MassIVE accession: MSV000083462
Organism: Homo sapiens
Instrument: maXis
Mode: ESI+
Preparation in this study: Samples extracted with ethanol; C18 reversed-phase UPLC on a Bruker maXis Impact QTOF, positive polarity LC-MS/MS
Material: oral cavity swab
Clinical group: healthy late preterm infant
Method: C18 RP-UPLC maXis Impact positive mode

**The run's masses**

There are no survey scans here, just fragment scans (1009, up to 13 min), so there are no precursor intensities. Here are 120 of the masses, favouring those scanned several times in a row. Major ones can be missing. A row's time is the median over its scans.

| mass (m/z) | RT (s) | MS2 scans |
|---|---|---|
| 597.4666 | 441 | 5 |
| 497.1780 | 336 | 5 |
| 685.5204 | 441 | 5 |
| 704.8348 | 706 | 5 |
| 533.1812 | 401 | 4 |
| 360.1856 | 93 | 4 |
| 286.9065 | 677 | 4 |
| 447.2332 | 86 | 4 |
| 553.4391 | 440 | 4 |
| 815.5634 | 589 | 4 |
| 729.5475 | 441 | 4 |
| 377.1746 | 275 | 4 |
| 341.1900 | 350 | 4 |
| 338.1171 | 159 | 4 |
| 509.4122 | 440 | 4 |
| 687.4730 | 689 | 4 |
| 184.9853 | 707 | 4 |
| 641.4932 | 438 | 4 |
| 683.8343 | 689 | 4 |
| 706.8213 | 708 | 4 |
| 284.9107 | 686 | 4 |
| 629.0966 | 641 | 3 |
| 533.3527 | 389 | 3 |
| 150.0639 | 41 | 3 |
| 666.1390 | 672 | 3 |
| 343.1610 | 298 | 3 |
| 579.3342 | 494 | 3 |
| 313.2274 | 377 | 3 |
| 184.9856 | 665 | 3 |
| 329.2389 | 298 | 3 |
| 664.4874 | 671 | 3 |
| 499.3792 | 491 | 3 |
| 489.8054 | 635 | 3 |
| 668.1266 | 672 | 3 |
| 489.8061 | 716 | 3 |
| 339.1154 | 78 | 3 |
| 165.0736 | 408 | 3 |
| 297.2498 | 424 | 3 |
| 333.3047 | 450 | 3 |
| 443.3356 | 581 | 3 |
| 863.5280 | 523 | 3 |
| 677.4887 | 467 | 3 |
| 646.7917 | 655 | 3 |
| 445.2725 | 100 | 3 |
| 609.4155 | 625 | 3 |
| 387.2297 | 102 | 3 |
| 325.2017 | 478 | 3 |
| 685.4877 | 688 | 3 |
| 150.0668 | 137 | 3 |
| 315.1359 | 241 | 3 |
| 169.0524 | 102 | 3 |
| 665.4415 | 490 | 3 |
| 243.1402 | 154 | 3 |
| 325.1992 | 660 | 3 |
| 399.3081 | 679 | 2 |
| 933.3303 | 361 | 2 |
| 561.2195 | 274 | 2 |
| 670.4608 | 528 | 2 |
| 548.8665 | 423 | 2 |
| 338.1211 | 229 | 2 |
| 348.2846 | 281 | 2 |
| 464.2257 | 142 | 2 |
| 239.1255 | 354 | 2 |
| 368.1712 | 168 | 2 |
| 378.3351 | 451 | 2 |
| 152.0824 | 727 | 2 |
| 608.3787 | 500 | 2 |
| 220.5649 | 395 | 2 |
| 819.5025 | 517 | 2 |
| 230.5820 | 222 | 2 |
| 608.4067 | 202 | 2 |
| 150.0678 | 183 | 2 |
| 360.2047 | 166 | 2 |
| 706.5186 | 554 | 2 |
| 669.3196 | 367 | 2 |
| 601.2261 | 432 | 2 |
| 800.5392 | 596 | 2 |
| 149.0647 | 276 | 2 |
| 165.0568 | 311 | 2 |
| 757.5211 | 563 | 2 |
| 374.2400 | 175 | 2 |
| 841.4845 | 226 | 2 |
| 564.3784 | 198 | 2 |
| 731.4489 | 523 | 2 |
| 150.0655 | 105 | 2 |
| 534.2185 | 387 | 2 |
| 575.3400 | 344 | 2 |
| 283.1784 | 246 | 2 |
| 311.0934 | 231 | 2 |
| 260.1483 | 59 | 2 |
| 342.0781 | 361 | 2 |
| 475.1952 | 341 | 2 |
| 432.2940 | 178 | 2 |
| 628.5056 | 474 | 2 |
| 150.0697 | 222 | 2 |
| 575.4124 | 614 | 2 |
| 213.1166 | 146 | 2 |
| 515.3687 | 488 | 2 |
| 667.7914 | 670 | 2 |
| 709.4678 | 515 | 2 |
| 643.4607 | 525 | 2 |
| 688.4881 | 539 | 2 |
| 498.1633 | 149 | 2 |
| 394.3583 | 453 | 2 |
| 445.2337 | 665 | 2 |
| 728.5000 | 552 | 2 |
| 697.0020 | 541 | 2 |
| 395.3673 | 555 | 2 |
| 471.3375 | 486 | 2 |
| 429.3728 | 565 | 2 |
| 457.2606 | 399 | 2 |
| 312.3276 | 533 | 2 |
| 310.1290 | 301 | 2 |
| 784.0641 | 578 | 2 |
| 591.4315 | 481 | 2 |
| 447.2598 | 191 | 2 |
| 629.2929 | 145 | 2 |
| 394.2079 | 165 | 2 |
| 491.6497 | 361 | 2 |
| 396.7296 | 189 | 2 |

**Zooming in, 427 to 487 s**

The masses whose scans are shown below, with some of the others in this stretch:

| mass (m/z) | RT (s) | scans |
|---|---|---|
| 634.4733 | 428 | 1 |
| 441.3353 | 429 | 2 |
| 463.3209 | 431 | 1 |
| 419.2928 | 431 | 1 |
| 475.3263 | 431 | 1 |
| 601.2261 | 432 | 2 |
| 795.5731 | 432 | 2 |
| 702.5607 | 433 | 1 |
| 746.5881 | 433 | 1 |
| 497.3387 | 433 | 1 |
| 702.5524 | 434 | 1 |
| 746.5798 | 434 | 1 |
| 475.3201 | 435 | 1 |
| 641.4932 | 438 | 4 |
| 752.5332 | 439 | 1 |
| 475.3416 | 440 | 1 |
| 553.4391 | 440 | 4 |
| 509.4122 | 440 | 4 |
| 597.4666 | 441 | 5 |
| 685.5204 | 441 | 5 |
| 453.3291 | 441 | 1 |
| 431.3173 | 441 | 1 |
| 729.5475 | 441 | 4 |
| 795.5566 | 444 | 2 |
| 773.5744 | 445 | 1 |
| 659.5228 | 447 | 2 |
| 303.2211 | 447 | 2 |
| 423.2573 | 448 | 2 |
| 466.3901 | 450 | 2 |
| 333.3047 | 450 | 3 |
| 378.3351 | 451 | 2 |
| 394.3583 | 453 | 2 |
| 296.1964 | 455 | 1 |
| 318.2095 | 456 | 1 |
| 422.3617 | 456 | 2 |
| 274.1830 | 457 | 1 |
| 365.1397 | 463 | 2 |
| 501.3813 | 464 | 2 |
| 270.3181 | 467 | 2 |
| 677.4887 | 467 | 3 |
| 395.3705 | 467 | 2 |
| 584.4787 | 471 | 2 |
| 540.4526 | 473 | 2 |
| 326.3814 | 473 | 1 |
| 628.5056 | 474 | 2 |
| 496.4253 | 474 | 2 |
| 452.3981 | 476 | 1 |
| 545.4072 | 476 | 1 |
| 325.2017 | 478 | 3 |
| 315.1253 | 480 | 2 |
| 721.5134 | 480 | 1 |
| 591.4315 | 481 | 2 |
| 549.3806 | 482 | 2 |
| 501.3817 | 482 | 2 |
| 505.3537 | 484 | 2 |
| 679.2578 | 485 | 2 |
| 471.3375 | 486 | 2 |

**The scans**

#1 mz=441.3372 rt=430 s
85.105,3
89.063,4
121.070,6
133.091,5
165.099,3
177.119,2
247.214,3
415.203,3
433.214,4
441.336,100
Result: Tentative composition C24H45N2O5+. A better scan would help confirm this.

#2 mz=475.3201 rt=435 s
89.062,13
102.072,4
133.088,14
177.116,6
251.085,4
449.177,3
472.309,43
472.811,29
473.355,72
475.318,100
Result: Tentative composition C27H43N2O5+. This spectrum alone may not be enough to confirm it.

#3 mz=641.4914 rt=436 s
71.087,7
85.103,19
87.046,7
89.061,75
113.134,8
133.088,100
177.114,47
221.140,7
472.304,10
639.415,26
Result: Ion C33H69O11+, likely [M+H]+ of C33H68O11; structure open. A better scan would help confirm this. Estimated probability 0.71.
Possible structures for C33H68O11 [M+H]+ (probability): 0.21 C13-Alcohol-10-ethoxylate, CCCCCCCCCCCCCOCCOCCOCCOCCOCCOCCOCCOCCOCCOCCO | 0.79 none of these
Peaks: 221.140 C10H21O5+ | 177.114 C8H17O4+ | 133.088 C6H13O3+ | 113.134 C8H17+ | 89.061 C4H9O2+ | 85.103 C6H13+ | 71.087 C5H11+

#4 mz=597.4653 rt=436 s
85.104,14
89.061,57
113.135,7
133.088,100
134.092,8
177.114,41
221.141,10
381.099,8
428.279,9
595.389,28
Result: Ion C31H65O10+, likely [M+H]+ of C31H64O10; structure open. A better scan would help confirm this. Estimated probability 0.70.
Possible structures for C31H64O10 [M+H]+ (probability): 0.16 CCCCCCCCCCCCCOCCOCCOCCOCCOCCOCCOCCOCCOCCO | 0.03 CC(C)CCCCCCCCCCOCCOCCOCCOCCOCCOCCOCCOCCOCCO | 0.81 none of these
Peaks: 221.141 C10H21O5+ | 177.114 C8H17O4+ | 133.088 C6H13O3+ | 89.061 C4H9O2+

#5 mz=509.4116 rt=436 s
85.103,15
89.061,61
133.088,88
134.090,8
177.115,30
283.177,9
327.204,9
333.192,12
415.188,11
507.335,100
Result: Tentative composition C27H57O8+. Estimated probability 0.52.
Possible structures for C27H56O8 [M+H]+ (probability): 0.21 CCCCCCCCCCCCCOCCOCCOCCOCCOCCOCCOCCO | 0.04 CC(C)CCCCCCCCCCOCCOCCOCCOCCOCCOCCOCCO | 0.75 none of these
Peaks: 327.204 C14H31O8+ | 283.177 C12H27O7+ | 85.103 C6H13+

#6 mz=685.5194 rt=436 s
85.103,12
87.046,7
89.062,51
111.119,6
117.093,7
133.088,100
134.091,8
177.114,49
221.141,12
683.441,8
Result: Tentatively CCCCCCCCCCCCCOCCOCCOCCOCCOCCOCCOCCOCCOCCOCCOCCO or a related isomer (C35H72O12, [M+H]+). Estimated probability 0.50. Class: Organooxygen compounds.
Possible structures for C35H72O12 [M+H]+ (probability): 0.42 CCCCCCCCCCCCCOCCOCCOCCOCCOCCOCCOCCOCCOCCOCCOCCO | 0.05 CC(C)CCCCCCCCCCOCCOCCOCCOCCOCCOCCOCCOCCOCCOCCOCCO | 0.53 none of these
Peaks: 221.141 C10H21O5+ | 177.114 C8H17O4+ | 133.088 C6H13O3+ | 117.093 C6H13O2+ | 111.119 C8H15+ | 85.103 C6H13+

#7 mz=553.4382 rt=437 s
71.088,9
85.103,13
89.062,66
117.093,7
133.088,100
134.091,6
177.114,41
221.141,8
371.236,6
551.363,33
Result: Tentative composition C29H61O9+. A better scan would help confirm this. Estimated probability 0.73.
Possible structures for C29H60O9 [M+H]+ (probability): 0.15 CCCCCCCCCCCCCOCCOCCOCCOCCOCCOCCOCCOCCO | 0.85 none of these
Peaks: 221.141 C10H21O5+ | 177.114 C8H17O4+ | 133.088 C6H13O3+ | 117.093 C6H13O2+ | 89.062 C4H9O2+ | 85.103 C6H13+ | 71.088 C5H11+

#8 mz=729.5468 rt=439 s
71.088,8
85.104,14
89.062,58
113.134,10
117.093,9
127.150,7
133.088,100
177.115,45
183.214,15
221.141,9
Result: Small ions: 113.134 C8H17+, 89.062 C4H9O2+. Often a marker: 89.062 (polyethylene glycol unit); isomers are possible.

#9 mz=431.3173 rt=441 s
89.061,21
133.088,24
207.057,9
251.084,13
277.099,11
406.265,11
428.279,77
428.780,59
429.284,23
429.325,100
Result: Tentative composition C25H44NaO4+. Another ion of the same compound would help confirm this. Much of the strong signal is not assigned to this ion.

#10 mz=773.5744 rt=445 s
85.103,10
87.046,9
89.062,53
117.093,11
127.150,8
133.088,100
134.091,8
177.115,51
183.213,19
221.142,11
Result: Small ions: 127.150 C9H19+, 89.062 C4H9O2+, 85.103 C6H13+. Often a marker: 89.062 (polyethylene glycol unit); isomers are possible.

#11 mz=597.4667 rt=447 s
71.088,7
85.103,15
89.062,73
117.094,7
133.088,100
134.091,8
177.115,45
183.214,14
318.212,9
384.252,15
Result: Small ions: 89.062 C4H9O2+, 85.103 C6H13+. Often a marker: 89.062 (polyethylene glycol unit); isomers are possible.

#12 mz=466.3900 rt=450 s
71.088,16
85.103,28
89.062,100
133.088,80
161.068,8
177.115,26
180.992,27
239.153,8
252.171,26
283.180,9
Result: Small ions: 89.062 C4H9O2+, 85.103 C6H13+. Often a marker: 89.062 (polyethylene glycol unit); isomers are possible.

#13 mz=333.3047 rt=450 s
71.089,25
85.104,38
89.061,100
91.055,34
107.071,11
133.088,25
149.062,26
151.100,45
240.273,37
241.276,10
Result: Tentative composition C19H41O4+. A better scan would help confirm this.

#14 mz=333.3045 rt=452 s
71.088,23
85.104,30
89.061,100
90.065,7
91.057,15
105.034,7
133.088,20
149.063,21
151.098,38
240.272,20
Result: Tentative composition C19H41O4+. A better scan would help confirm this. Estimated probability 0.70.
Possible structures for C19H40O4 [M+H]+ (probability): 0.27 2-[2-(2-tridecoxyethoxy)ethoxy]ethanol, CCCCCCCCCCCCCOCCOCCOCCO | 0.04 2-[2-[2-(11-methyldodecoxy)ethoxy]ethoxy]ethanol, CC(C)CCCCCCCCCCOCCOCCOCCO | 0.69 none of these
Peaks: 151.098 C6H15O4+

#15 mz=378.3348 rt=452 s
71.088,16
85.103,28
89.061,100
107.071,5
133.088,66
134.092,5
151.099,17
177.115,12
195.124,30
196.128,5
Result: Small ions: 89.061 C4H9O2+, 85.103 C6H13+. Often a marker: 89.061 (polyethylene glycol unit); isomers are possible.

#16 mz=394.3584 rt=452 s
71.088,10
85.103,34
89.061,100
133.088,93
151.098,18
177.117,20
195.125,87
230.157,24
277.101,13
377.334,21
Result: Neutral losses: NH3 to 377.334. Small ions: 89.061 C4H9O2+, 85.103 C6H13+. Often a marker: 89.061 (polyethylene glycol unit); isomers are possible.

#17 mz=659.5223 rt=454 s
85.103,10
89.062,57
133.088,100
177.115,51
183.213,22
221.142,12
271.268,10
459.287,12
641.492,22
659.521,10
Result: Tentative composition C33H72NO11+. The selected precursor is its M+1 isotope peak. Estimated probability 0.51.

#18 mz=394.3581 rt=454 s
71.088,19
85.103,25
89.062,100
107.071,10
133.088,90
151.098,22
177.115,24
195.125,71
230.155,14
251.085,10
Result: Tentatively 2-[2-[2-(2-tridecoxyethoxy)ethoxy]ethoxy]ethanol, CCCCCCCCCCCCCOCCOCCOCCOCCO or a related isomer (C21H44O5, [M+NH4]+). Estimated probability 0.54. Class: Organooxygen compounds. A better scan would help confirm this.
Peaks: 195.125 C8H19O5+ | 151.098 C6H15O4+ | 107.071 C4H11O3+ | 85.103 C6H13+

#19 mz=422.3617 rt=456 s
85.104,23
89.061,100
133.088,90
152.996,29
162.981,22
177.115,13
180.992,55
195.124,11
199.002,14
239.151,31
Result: Small ions: 89.061 C4H9O2+. Often a marker: 89.061 (polyethylene glycol unit); isomers are possible.

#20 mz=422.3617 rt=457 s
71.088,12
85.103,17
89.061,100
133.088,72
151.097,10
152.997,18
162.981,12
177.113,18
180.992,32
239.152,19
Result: Small ions: 89.061 C4H9O2+, 85.103 C6H13+. Often a marker: 89.061 (polyethylene glycol unit); isomers are possible.

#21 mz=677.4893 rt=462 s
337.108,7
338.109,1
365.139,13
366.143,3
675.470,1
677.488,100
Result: Tentative composition C34H70NaO11+. Another ion of the same compound would help confirm this.

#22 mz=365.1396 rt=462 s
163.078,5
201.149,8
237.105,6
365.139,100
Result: Tentative composition C20H22NaO5+. A better scan would help confirm this.

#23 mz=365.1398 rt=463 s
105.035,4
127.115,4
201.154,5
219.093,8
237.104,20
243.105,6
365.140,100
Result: Tentative composition C20H22NaO5+. A better scan would help confirm this.

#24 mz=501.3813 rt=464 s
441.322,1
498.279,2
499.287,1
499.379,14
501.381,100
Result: Tentative composition C26H54NaO7+. Another ion of the same compound would help confirm this.

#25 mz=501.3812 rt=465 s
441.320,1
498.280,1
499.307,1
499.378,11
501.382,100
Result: Tentative composition C26H54NaO7+. Another ion of the same compound would help confirm this.

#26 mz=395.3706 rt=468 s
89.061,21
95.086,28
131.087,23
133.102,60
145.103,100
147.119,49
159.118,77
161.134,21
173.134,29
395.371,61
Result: Ion C29H47+, likely [M+H-2H2O]+ of C29H50O2; structure open. Estimated probability 0.89. Class: Steroids and steroid derivatives.
Peaks: 395.371 C29H47+ (precursor) | 173.134 C13H17+ | 161.134 C12H17+ | 159.118 C12H15+ | 147.119 C11H15+ | 145.103 C11H13+ | 133.102 C10H13+ | 131.087 C10H11+ | 95.086 C7H11+

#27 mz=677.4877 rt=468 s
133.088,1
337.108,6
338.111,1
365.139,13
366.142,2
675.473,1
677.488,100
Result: Tentative composition C34H70NaO11+. Another ion of the same compound would help confirm this.

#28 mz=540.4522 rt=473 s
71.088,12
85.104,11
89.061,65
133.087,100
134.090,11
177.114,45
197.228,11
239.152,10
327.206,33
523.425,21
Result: Tentative composition C28H62NO8+. A better scan would help confirm this. Estimated probability 0.67.
Possible structures for C28H58O8 [M+NH4]+ (probability): 0.35 CCCCCCCCCCCCCCOCCOCCOCCOCCOCCOCCOCCO | 0.65 none of these
Peaks: 523.425 C28H59O8+ loss of NH3 | 197.228 C14H29+ | 71.088 C5H11+

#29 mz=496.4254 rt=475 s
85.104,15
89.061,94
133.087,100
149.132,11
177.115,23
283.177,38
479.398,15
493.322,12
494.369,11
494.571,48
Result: Tentative composition C26H58NO7+. A better scan would help confirm this. Estimated probability 0.88.
Peaks: 479.398 C26H55O7+ loss of NH3 | 283.177 C12H27O7+ | 149.132 C11H17+

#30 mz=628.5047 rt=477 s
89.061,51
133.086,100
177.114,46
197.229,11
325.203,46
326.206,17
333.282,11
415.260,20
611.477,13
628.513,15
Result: Tentative composition C32H70NO10+. A better scan would help confirm this. Estimated probability 0.71.
Possible structures for C32H66O10 [M+NH4]+ (probability): 0.30 CCCCCCCCCCCCCCOCCOCCOCCOCCOCCOCCOCCOCCOCCO | 0.04 CCCCCCCCOCCOCCOCCOCCOCCOCCOCCOCCOCCOCCCCCC | 0.03 CCCCCCCOCCOCCOCCOCCOCCOCCOCCOCCOCCOCCCCCCC | 0.63 none of these
Peaks: 611.477 C32H67O10+ loss of NH3 | 333.282 C22H37O2+ | 325.203 C18H29O5+ | 197.229 C14H29+ | 177.114 C8H17O4+ | 133.086 C6H13O3+ | 89.061 C4H9O2+

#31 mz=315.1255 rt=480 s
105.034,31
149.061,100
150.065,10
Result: [M+H]+ of C18H18O5; probably Diethylene glycol dibenzoate, O=C(OCCOCCOC(=O)c1ccccc1)c1ccccc1 or a near isomer. Estimated probability 0.89.
Possible structures for C18H18O5 [M+H]+ (probability): 0.45 Diethylene glycol dibenzoate, O=C(OCCOCCOC(=O)c1ccccc1)c1ccccc1 | 0.55 none of these
Peaks: 149.061 C9H9O2+ | 105.034 C7H5O+

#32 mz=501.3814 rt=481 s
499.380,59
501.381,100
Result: Tentative composition C26H54NaO7+. Another ion of the same compound would help confirm this.

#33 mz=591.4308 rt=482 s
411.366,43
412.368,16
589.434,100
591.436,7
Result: The ion is C35H59O7+. A better scan would help confirm this. Much of the strong signal is not assigned to this ion.

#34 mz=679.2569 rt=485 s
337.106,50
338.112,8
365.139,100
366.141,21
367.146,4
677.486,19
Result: Candidate ion formulas, none certain: C33H43O15+, score 0.23.

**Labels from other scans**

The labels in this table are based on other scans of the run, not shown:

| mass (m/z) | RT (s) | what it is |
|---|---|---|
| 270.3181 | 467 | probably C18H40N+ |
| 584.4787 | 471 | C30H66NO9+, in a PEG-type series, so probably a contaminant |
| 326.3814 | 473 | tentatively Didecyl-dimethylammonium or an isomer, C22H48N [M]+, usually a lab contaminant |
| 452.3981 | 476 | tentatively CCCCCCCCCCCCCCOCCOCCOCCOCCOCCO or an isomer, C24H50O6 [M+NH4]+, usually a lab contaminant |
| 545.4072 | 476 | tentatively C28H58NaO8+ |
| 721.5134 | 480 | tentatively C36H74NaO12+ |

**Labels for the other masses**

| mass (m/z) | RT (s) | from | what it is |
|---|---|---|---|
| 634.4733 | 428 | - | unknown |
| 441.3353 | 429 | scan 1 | tentatively C24H45N2O5+ |
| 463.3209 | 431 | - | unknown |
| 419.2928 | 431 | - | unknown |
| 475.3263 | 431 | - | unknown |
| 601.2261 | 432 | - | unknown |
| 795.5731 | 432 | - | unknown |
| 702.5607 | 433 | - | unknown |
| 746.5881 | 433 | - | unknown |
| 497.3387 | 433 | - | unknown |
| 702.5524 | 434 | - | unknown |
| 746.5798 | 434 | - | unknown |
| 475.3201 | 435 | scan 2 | tentatively C27H43N2O5+ |
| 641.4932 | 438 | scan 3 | probably C33H68O11 [M+H]+, in a PEG-type series, so probably a contaminant |
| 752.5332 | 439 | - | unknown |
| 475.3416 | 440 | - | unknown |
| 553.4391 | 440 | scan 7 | tentatively C29H61O9+, in a PEG-type series, so probably a contaminant |
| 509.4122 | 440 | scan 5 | tentatively C27H57O8+, in a PEG-type series, so probably a contaminant |
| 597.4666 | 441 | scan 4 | probably C31H64O10 [M+H]+, in a PEG-type series, so probably a contaminant |
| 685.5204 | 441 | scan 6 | tentatively CCCCCCCCCCCCCOCCOCCOCCOCCOCCOCCOCCOCCOCCOCCOCCO or an isomer, C35H72O12 [M+H]+, usually a lab contaminant |
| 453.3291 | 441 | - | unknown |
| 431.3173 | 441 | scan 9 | tentatively C25H44NaO4+ (the spectrum may be mixed) |
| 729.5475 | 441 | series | probably an ethoxylated polymer, one of a series 44.026 Da apart in neutral mass |
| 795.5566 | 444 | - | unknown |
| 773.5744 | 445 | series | probably an ethoxylated polymer, one of a series 44.026 Da apart in neutral mass |
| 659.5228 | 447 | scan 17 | perhaps an isotope peak of C33H72NO11+ |
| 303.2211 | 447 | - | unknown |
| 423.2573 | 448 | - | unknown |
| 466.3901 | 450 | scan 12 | unknown |
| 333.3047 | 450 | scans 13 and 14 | tentatively C19H41O4+ |
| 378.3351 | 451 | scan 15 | unknown |
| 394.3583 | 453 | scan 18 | tentatively 2-[2-[2-(2-tridecoxyethoxy)ethoxy]ethoxy]ethanol or an isomer, C21H44O5 [M+NH4]+, usually a lab contaminant |
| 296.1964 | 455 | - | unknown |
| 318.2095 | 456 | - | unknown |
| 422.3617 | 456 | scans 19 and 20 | unknown |
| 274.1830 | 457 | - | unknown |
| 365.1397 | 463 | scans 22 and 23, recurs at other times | tentatively C20H22NaO5+ (perhaps background, or a peak's tail) |
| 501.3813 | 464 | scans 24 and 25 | tentatively C26H54NaO7+ |
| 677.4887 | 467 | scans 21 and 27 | tentatively C34H70NaO11+ |
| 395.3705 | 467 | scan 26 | probably C29H50O2 [M+H-2H2O]+ |
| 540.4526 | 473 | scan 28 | tentatively C28H62NO8+, in a PEG-type series, so probably a contaminant |
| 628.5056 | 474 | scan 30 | tentatively C32H70NO10+, in a PEG-type series, so probably a contaminant |
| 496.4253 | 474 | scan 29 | tentatively C26H58NO7+, in a PEG-type series, so probably a contaminant |
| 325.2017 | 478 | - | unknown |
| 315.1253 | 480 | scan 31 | likely Diethylene glycol dibenzoate or an isomer, C18H18O5 [M+H]+, usually a lab contaminant |
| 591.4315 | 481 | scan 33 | probably C35H59O7+ (the spectrum may be mixed) |
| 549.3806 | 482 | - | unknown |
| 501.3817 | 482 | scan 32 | tentatively C26H54NaO7+ |
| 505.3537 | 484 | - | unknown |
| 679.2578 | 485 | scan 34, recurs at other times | unknown (perhaps background, or a peak's tail) |
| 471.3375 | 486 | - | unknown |